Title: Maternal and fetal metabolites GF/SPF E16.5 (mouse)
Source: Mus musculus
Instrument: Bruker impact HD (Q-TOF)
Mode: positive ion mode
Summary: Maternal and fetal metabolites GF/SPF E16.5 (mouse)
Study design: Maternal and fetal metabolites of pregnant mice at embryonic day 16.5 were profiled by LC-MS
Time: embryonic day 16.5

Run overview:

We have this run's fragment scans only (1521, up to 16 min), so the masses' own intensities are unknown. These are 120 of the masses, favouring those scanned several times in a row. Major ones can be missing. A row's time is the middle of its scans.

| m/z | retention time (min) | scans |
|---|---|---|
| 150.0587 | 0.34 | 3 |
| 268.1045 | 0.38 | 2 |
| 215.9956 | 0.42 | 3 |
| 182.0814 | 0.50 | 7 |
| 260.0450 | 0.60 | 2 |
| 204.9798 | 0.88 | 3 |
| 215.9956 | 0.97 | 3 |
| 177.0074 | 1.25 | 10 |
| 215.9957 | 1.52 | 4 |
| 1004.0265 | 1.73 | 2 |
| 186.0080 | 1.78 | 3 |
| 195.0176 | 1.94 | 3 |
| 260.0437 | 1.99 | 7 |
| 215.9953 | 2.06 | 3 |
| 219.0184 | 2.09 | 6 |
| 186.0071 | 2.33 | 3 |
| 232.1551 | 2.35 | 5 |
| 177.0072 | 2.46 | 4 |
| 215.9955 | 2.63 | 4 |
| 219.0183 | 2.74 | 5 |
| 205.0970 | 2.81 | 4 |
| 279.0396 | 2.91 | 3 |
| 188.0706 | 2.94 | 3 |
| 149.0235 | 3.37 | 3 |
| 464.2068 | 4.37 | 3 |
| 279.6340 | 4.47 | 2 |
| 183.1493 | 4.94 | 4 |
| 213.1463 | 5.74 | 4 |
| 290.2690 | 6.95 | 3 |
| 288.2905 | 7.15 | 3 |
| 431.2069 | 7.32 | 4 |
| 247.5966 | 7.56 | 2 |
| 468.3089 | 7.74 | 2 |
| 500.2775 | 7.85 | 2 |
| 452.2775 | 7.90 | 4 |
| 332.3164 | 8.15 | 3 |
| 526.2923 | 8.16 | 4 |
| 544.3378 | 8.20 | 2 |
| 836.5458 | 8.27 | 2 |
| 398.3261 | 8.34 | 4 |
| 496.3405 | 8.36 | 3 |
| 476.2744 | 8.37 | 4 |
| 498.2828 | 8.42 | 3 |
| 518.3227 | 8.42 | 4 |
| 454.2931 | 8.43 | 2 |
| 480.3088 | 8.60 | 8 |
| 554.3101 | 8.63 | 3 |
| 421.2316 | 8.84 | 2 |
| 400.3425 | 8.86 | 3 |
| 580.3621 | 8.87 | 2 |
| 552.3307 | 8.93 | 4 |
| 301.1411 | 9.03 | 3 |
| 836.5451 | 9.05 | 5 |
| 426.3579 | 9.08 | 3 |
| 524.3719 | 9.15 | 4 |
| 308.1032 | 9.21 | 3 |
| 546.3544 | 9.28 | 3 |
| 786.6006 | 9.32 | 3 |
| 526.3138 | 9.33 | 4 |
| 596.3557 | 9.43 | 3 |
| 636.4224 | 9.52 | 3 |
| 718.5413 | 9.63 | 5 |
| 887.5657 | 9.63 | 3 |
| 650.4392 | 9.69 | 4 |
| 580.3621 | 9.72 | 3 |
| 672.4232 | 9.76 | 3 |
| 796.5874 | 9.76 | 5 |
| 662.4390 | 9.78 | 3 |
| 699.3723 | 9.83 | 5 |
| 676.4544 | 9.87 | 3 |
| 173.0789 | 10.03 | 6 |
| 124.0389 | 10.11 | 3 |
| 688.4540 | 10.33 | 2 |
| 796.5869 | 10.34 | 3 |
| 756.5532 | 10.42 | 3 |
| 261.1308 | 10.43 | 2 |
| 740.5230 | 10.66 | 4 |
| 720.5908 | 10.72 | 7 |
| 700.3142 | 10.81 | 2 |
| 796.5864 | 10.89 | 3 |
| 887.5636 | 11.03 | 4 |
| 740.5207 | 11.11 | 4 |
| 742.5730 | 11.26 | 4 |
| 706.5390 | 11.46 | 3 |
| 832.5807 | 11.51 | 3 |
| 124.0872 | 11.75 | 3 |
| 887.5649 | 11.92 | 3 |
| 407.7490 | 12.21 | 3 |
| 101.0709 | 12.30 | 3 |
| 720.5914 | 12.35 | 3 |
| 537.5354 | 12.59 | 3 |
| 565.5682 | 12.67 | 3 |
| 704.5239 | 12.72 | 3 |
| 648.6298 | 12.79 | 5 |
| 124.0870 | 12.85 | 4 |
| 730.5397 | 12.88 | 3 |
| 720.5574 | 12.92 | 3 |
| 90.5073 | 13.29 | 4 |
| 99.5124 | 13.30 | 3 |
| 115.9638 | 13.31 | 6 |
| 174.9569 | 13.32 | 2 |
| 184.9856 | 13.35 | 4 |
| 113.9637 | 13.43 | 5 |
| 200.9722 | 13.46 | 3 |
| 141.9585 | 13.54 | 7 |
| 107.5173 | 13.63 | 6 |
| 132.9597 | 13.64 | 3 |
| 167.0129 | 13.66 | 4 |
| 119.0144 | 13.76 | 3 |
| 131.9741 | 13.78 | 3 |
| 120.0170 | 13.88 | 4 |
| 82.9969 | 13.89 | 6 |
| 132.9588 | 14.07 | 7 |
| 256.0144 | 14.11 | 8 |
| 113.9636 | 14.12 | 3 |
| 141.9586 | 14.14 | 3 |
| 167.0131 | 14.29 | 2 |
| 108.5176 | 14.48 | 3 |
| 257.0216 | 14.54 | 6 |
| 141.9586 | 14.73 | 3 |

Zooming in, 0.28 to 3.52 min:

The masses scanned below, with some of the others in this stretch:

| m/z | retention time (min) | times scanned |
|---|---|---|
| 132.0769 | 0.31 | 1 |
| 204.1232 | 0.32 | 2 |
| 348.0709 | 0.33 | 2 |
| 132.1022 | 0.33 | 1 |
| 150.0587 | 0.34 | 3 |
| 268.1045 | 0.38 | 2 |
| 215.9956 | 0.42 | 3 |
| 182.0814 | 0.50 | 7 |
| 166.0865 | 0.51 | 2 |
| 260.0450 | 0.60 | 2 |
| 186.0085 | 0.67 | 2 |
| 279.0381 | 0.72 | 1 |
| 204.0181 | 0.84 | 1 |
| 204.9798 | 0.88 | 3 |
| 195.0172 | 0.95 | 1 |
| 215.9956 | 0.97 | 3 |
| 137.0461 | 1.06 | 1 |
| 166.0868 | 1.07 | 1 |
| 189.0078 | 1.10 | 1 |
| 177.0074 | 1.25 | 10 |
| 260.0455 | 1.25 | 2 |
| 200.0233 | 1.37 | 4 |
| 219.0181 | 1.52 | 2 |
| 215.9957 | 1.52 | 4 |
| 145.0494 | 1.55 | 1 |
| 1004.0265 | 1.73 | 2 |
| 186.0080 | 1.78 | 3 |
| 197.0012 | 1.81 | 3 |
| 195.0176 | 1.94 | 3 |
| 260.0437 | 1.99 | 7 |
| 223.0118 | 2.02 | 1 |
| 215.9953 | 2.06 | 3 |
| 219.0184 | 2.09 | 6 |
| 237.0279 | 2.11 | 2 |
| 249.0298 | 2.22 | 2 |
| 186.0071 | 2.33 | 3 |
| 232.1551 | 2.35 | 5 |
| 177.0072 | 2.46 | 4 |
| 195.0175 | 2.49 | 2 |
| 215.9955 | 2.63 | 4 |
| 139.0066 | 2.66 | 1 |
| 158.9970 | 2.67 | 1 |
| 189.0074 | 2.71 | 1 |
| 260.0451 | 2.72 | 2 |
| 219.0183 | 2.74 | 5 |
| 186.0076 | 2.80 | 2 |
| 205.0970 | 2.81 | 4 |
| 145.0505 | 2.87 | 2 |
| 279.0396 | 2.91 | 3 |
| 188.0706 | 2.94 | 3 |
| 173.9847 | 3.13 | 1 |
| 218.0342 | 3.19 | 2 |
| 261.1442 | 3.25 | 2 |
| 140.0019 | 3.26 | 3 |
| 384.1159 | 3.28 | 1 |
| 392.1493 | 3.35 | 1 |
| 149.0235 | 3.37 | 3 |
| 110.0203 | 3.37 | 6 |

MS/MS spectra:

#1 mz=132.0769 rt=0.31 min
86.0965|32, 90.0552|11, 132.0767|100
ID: Composition C4H10N3O2+; not identified further.

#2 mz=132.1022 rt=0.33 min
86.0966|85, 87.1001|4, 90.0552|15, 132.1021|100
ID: [M+H]+ of C6H13NO2; a weak lead is Leucine, CC(C)CC(N)C(=O)O or something close to it. (p = 0.55). Class: Carboxylic acids and derivatives.
Fragment ions: 132.1021 = C6H14NO2+ (precursor); 90.0552 = C3H8NO2+ (C3H6 lost); 86.0966 = C5H12N+ (CH2O2 lost)

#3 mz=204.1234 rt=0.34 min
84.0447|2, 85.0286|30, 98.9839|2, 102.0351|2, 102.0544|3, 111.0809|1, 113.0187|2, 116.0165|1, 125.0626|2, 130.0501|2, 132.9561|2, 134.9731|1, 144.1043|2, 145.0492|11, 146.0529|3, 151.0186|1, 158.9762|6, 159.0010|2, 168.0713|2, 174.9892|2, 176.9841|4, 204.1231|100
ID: Composition C9H18NO4+; not identified further. (p = 1.00).
Fragment ions: 204.1231 = C9H18NO4+ (precursor); 145.0492 = C6H9O4+ (C3H9N lost); 130.0501 = C5H8NO3+ (C4H10O lost); 111.0809 = C7H11O+ (C2H7NO3 lost); 102.0544 = C4H8NO2+ (C5H10O2 lost); 102.0351 = C7H4N+; 85.0286 = C4H5O2+ (C5H13NO2 lost); 84.0447 = C4H6NO+ (C5H12O3 lost)

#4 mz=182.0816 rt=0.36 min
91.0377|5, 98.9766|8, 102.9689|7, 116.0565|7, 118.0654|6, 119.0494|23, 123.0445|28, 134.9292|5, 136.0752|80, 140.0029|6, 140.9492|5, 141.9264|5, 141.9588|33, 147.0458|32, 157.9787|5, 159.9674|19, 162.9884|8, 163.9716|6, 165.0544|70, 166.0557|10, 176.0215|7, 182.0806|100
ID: Likely Tyrosine, NC(Cc1ccc(O)cc1)C(=O)O (C9H11NO3, [M+H]+). (p = 0.87). Class: Carboxylic acids and derivatives. A better scan would help confirm this.
Candidates for C9H11NO3 [M+H]+, with the chance of each: Tyrosine, NC(Cc1ccc(O)cc1)C(=O)O 0.87; other 0.13
Fragment ions: 182.0806 = C9H12NO3+ (precursor); 165.0544 = C9H9O3+ (NH3 lost); 136.0752 = C8H10NO+ tyrosine immonium; 123.0445 = C7H7O2+ (C2H5NO lost); 119.0494 = C8H7O+ (CH5NO2 lost); 118.0654 = C8H8N+ (CH2O2 + H2O lost)

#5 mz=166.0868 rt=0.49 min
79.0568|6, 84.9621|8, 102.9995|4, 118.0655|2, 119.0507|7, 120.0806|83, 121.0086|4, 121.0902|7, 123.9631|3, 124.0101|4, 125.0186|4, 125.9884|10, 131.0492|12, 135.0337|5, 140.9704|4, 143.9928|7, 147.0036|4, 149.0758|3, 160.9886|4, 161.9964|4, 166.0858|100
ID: Tentatively Phenylalanine, NC(Cc1ccccc1)C(=O)O (C9H11NO2, [M+H]+). A better scan would help confirm this. (p = 0.67).
Candidates for C9H11NO2 [M+H]+, with the chance of each: Phenylalanine, NC(Cc1ccccc1)C(=O)O 0.67; other 0.33
Fragment ions: 166.0858 = C9H12NO2+ (precursor); 131.0492 = C9H7O+ (H2O + NH3 lost); 120.0806 = C8H10N+ (CH2O2 lost)

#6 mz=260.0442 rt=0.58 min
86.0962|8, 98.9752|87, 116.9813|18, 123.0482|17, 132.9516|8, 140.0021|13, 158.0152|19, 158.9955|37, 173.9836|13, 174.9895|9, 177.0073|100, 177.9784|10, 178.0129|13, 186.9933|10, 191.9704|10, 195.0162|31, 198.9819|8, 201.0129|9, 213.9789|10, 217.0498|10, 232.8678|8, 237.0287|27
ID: Probably not a sample metabolite as such: calcium adduct ion, CaC8H14NO6+. A better scan would help confirm this. (p = 0.81)

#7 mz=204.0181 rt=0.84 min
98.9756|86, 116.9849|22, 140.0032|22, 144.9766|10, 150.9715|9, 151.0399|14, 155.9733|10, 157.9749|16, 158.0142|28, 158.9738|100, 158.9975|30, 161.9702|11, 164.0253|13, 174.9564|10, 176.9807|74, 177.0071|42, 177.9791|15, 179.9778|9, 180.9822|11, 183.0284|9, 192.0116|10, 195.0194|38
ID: Reads as inorganic or metal-containing ion. (p = 0.65)

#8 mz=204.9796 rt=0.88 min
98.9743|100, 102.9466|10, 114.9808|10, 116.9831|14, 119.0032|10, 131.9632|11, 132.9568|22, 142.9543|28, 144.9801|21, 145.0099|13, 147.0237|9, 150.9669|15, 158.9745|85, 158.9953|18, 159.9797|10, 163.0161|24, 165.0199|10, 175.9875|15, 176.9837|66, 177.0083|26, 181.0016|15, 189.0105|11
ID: Precursor loses CH2O2 to 158.9745. No confident formula. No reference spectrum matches.

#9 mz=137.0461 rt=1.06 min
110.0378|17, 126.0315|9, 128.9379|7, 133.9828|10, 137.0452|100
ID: Composition C5H5N4O+; not identified further. Possibly formed in the source.

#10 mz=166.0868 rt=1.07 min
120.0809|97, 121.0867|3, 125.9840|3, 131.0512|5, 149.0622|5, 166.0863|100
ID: Tentative composition C9H12NO2+. A better scan would help confirm this. (p = 0.56).
Candidates for C9H11NO2 [M+H]+, with the chance of each: Phenylalanine, NC(Cc1ccccc1)C(=O)O 0.49; other 0.51
Fragment ions: 166.0863 = C9H12NO2+ (precursor); 120.0809 = C8H10N+ (CH2O2 lost)

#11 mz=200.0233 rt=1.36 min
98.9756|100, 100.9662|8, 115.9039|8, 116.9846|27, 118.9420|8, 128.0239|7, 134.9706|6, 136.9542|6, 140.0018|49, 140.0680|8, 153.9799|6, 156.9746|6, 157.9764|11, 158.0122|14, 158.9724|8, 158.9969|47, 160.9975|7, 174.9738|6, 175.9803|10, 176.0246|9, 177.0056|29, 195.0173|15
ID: Probably not a sample metabolite as such: calcium adduct ion, CaC6H10NO4+. (p = 0.96)

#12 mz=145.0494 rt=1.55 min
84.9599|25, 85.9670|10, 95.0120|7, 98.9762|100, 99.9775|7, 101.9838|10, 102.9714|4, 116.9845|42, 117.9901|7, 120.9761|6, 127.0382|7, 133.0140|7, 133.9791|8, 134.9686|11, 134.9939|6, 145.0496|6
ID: Reads as inorganic or metal-containing ion. (p = 0.80)

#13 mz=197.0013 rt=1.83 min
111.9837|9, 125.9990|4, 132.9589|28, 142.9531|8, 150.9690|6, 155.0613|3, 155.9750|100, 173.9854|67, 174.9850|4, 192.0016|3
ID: Reads as inorganic or metal-containing ion. (p = 0.80)

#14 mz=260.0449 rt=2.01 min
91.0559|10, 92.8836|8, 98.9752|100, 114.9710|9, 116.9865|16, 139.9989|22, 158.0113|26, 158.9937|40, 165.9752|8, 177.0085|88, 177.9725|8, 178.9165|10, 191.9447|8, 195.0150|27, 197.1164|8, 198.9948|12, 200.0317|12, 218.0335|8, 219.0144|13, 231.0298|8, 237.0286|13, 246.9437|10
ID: Probably not a sample metabolite as such: calcium adduct ion, CaC8H14NO6+. (p = 0.95)

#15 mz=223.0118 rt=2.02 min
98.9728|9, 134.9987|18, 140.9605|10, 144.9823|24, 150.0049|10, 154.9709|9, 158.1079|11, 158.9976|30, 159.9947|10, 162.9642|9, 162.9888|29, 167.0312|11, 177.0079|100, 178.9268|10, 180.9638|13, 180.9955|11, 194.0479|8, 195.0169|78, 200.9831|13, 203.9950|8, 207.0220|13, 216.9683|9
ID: Precursor loses CO to 195.0169, CH2O2 to 177.0079. No confident formula. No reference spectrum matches.

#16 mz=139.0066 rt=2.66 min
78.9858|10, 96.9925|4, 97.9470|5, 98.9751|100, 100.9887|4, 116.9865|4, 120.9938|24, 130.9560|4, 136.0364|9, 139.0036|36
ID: Reads as inorganic or metal-containing ion. (p = 0.80)

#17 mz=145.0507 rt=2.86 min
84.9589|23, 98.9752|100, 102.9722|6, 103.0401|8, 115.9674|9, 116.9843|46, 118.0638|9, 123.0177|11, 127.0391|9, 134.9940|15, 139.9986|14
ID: Reads as inorganic or metal-containing ion. (p = 0.80)

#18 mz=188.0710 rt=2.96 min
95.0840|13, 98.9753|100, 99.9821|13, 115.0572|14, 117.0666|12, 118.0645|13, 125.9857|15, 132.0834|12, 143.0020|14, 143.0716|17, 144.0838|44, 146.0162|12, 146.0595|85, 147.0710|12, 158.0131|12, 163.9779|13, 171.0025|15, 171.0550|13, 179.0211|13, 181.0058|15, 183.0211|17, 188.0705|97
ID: Tentative composition C11H10NO2+. A better scan would help confirm this. Some main peaks are unassigned, so the spectrum may be mixed.

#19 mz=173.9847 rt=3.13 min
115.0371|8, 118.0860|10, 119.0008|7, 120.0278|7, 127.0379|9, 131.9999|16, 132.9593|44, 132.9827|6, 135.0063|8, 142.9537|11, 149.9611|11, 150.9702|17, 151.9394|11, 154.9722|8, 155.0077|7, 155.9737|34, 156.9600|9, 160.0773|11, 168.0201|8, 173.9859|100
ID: Reads as inorganic or metal-containing ion. A better scan would help confirm this. (p = 0.78)

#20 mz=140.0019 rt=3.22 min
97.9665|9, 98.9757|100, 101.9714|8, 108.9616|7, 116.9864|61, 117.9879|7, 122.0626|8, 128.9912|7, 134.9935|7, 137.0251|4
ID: Reads as inorganic or metal-containing ion. (p = 0.80)

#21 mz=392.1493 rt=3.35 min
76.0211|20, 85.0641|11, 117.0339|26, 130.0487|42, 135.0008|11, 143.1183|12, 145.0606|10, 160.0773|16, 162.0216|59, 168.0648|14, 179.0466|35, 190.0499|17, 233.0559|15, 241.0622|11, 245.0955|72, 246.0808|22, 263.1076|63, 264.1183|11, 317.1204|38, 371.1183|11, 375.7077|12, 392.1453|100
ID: Precursor loses C5H7NO3 to 263.1076. No confident formula. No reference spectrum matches.

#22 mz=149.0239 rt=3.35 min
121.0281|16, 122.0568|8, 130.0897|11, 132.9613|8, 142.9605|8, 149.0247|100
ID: Tentative composition C8H5O3+. A better scan would help confirm this.

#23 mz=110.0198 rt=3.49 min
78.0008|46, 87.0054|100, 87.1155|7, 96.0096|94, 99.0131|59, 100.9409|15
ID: Reads as inorganic or metal-containing ion. A better scan would help confirm this. (p = 0.90)

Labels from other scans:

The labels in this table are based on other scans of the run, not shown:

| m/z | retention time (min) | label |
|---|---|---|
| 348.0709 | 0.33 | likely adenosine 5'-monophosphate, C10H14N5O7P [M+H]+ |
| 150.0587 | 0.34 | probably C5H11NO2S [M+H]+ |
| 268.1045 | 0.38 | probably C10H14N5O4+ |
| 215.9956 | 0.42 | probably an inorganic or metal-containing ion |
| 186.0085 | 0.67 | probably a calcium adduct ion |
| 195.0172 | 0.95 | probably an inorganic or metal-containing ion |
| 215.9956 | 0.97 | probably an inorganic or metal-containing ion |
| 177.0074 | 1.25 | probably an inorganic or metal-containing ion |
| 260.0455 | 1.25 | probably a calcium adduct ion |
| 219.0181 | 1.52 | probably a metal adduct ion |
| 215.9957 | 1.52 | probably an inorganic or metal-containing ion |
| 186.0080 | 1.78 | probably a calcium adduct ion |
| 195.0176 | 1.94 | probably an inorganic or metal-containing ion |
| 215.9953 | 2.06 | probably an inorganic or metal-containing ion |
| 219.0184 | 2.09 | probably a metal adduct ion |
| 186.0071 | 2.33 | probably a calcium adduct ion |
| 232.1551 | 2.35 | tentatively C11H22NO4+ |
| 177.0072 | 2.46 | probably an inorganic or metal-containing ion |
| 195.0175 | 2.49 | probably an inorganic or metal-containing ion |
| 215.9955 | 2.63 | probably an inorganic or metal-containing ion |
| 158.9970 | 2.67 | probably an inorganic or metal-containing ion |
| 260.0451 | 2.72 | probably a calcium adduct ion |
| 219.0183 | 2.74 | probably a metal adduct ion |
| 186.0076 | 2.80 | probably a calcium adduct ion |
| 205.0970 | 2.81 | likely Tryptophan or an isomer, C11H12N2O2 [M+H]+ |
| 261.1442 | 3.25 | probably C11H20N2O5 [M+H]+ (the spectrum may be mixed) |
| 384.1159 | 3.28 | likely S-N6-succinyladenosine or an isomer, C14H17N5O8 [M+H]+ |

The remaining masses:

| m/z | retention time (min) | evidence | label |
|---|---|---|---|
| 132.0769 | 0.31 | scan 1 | probably C4H10N3O2+ |
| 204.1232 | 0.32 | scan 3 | C9H18NO4+ |
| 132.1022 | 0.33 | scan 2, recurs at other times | tentatively Leucine or an isomer, C6H13NO2 [M+H]+ (perhaps background, or a peak's tail) |
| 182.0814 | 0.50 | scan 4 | likely Tyrosine, C9H11NO3 [M+H]+ |
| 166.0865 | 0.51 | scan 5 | tentatively Phenylalanine, C9H11NO2 [M+H]+ |
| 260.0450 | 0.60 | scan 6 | probably a calcium adduct ion |
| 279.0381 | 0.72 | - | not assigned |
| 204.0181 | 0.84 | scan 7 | probably an inorganic or metal-containing ion |
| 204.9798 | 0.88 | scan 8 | not assigned |
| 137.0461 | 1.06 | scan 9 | probably C5H5N4O+ |
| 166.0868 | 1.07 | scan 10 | tentatively C9H12NO2+ |
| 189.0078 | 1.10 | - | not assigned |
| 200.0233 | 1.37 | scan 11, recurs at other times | probably a calcium adduct ion (perhaps background, or a peak's tail) |
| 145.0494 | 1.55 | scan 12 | probably an inorganic or metal-containing ion |
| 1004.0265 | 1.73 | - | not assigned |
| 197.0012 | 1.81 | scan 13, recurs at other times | probably an inorganic or metal-containing ion (perhaps background, or a peak's tail) |
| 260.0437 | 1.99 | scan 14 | probably a calcium adduct ion |
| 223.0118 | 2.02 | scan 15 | not assigned |
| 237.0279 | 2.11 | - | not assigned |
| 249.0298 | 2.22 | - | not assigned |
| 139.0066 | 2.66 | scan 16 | probably an inorganic or metal-containing ion |
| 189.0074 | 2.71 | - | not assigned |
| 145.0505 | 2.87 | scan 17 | probably an inorganic or metal-containing ion |
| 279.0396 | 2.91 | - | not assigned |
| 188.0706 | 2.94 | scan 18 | tentatively C11H10NO2+ (the spectrum may be mixed) |
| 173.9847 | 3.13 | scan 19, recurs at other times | probably an inorganic or metal-containing ion (perhaps background, or a peak's tail) |
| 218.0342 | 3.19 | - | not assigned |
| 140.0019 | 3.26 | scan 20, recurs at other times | probably an inorganic or metal-containing ion (perhaps background, or a peak's tail) |
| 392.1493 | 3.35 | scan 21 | not assigned |
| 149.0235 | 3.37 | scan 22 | tentatively C8H5O3+ |
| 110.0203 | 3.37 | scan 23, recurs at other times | probably an inorganic or metal-containing ion (perhaps background, or a peak's tail) |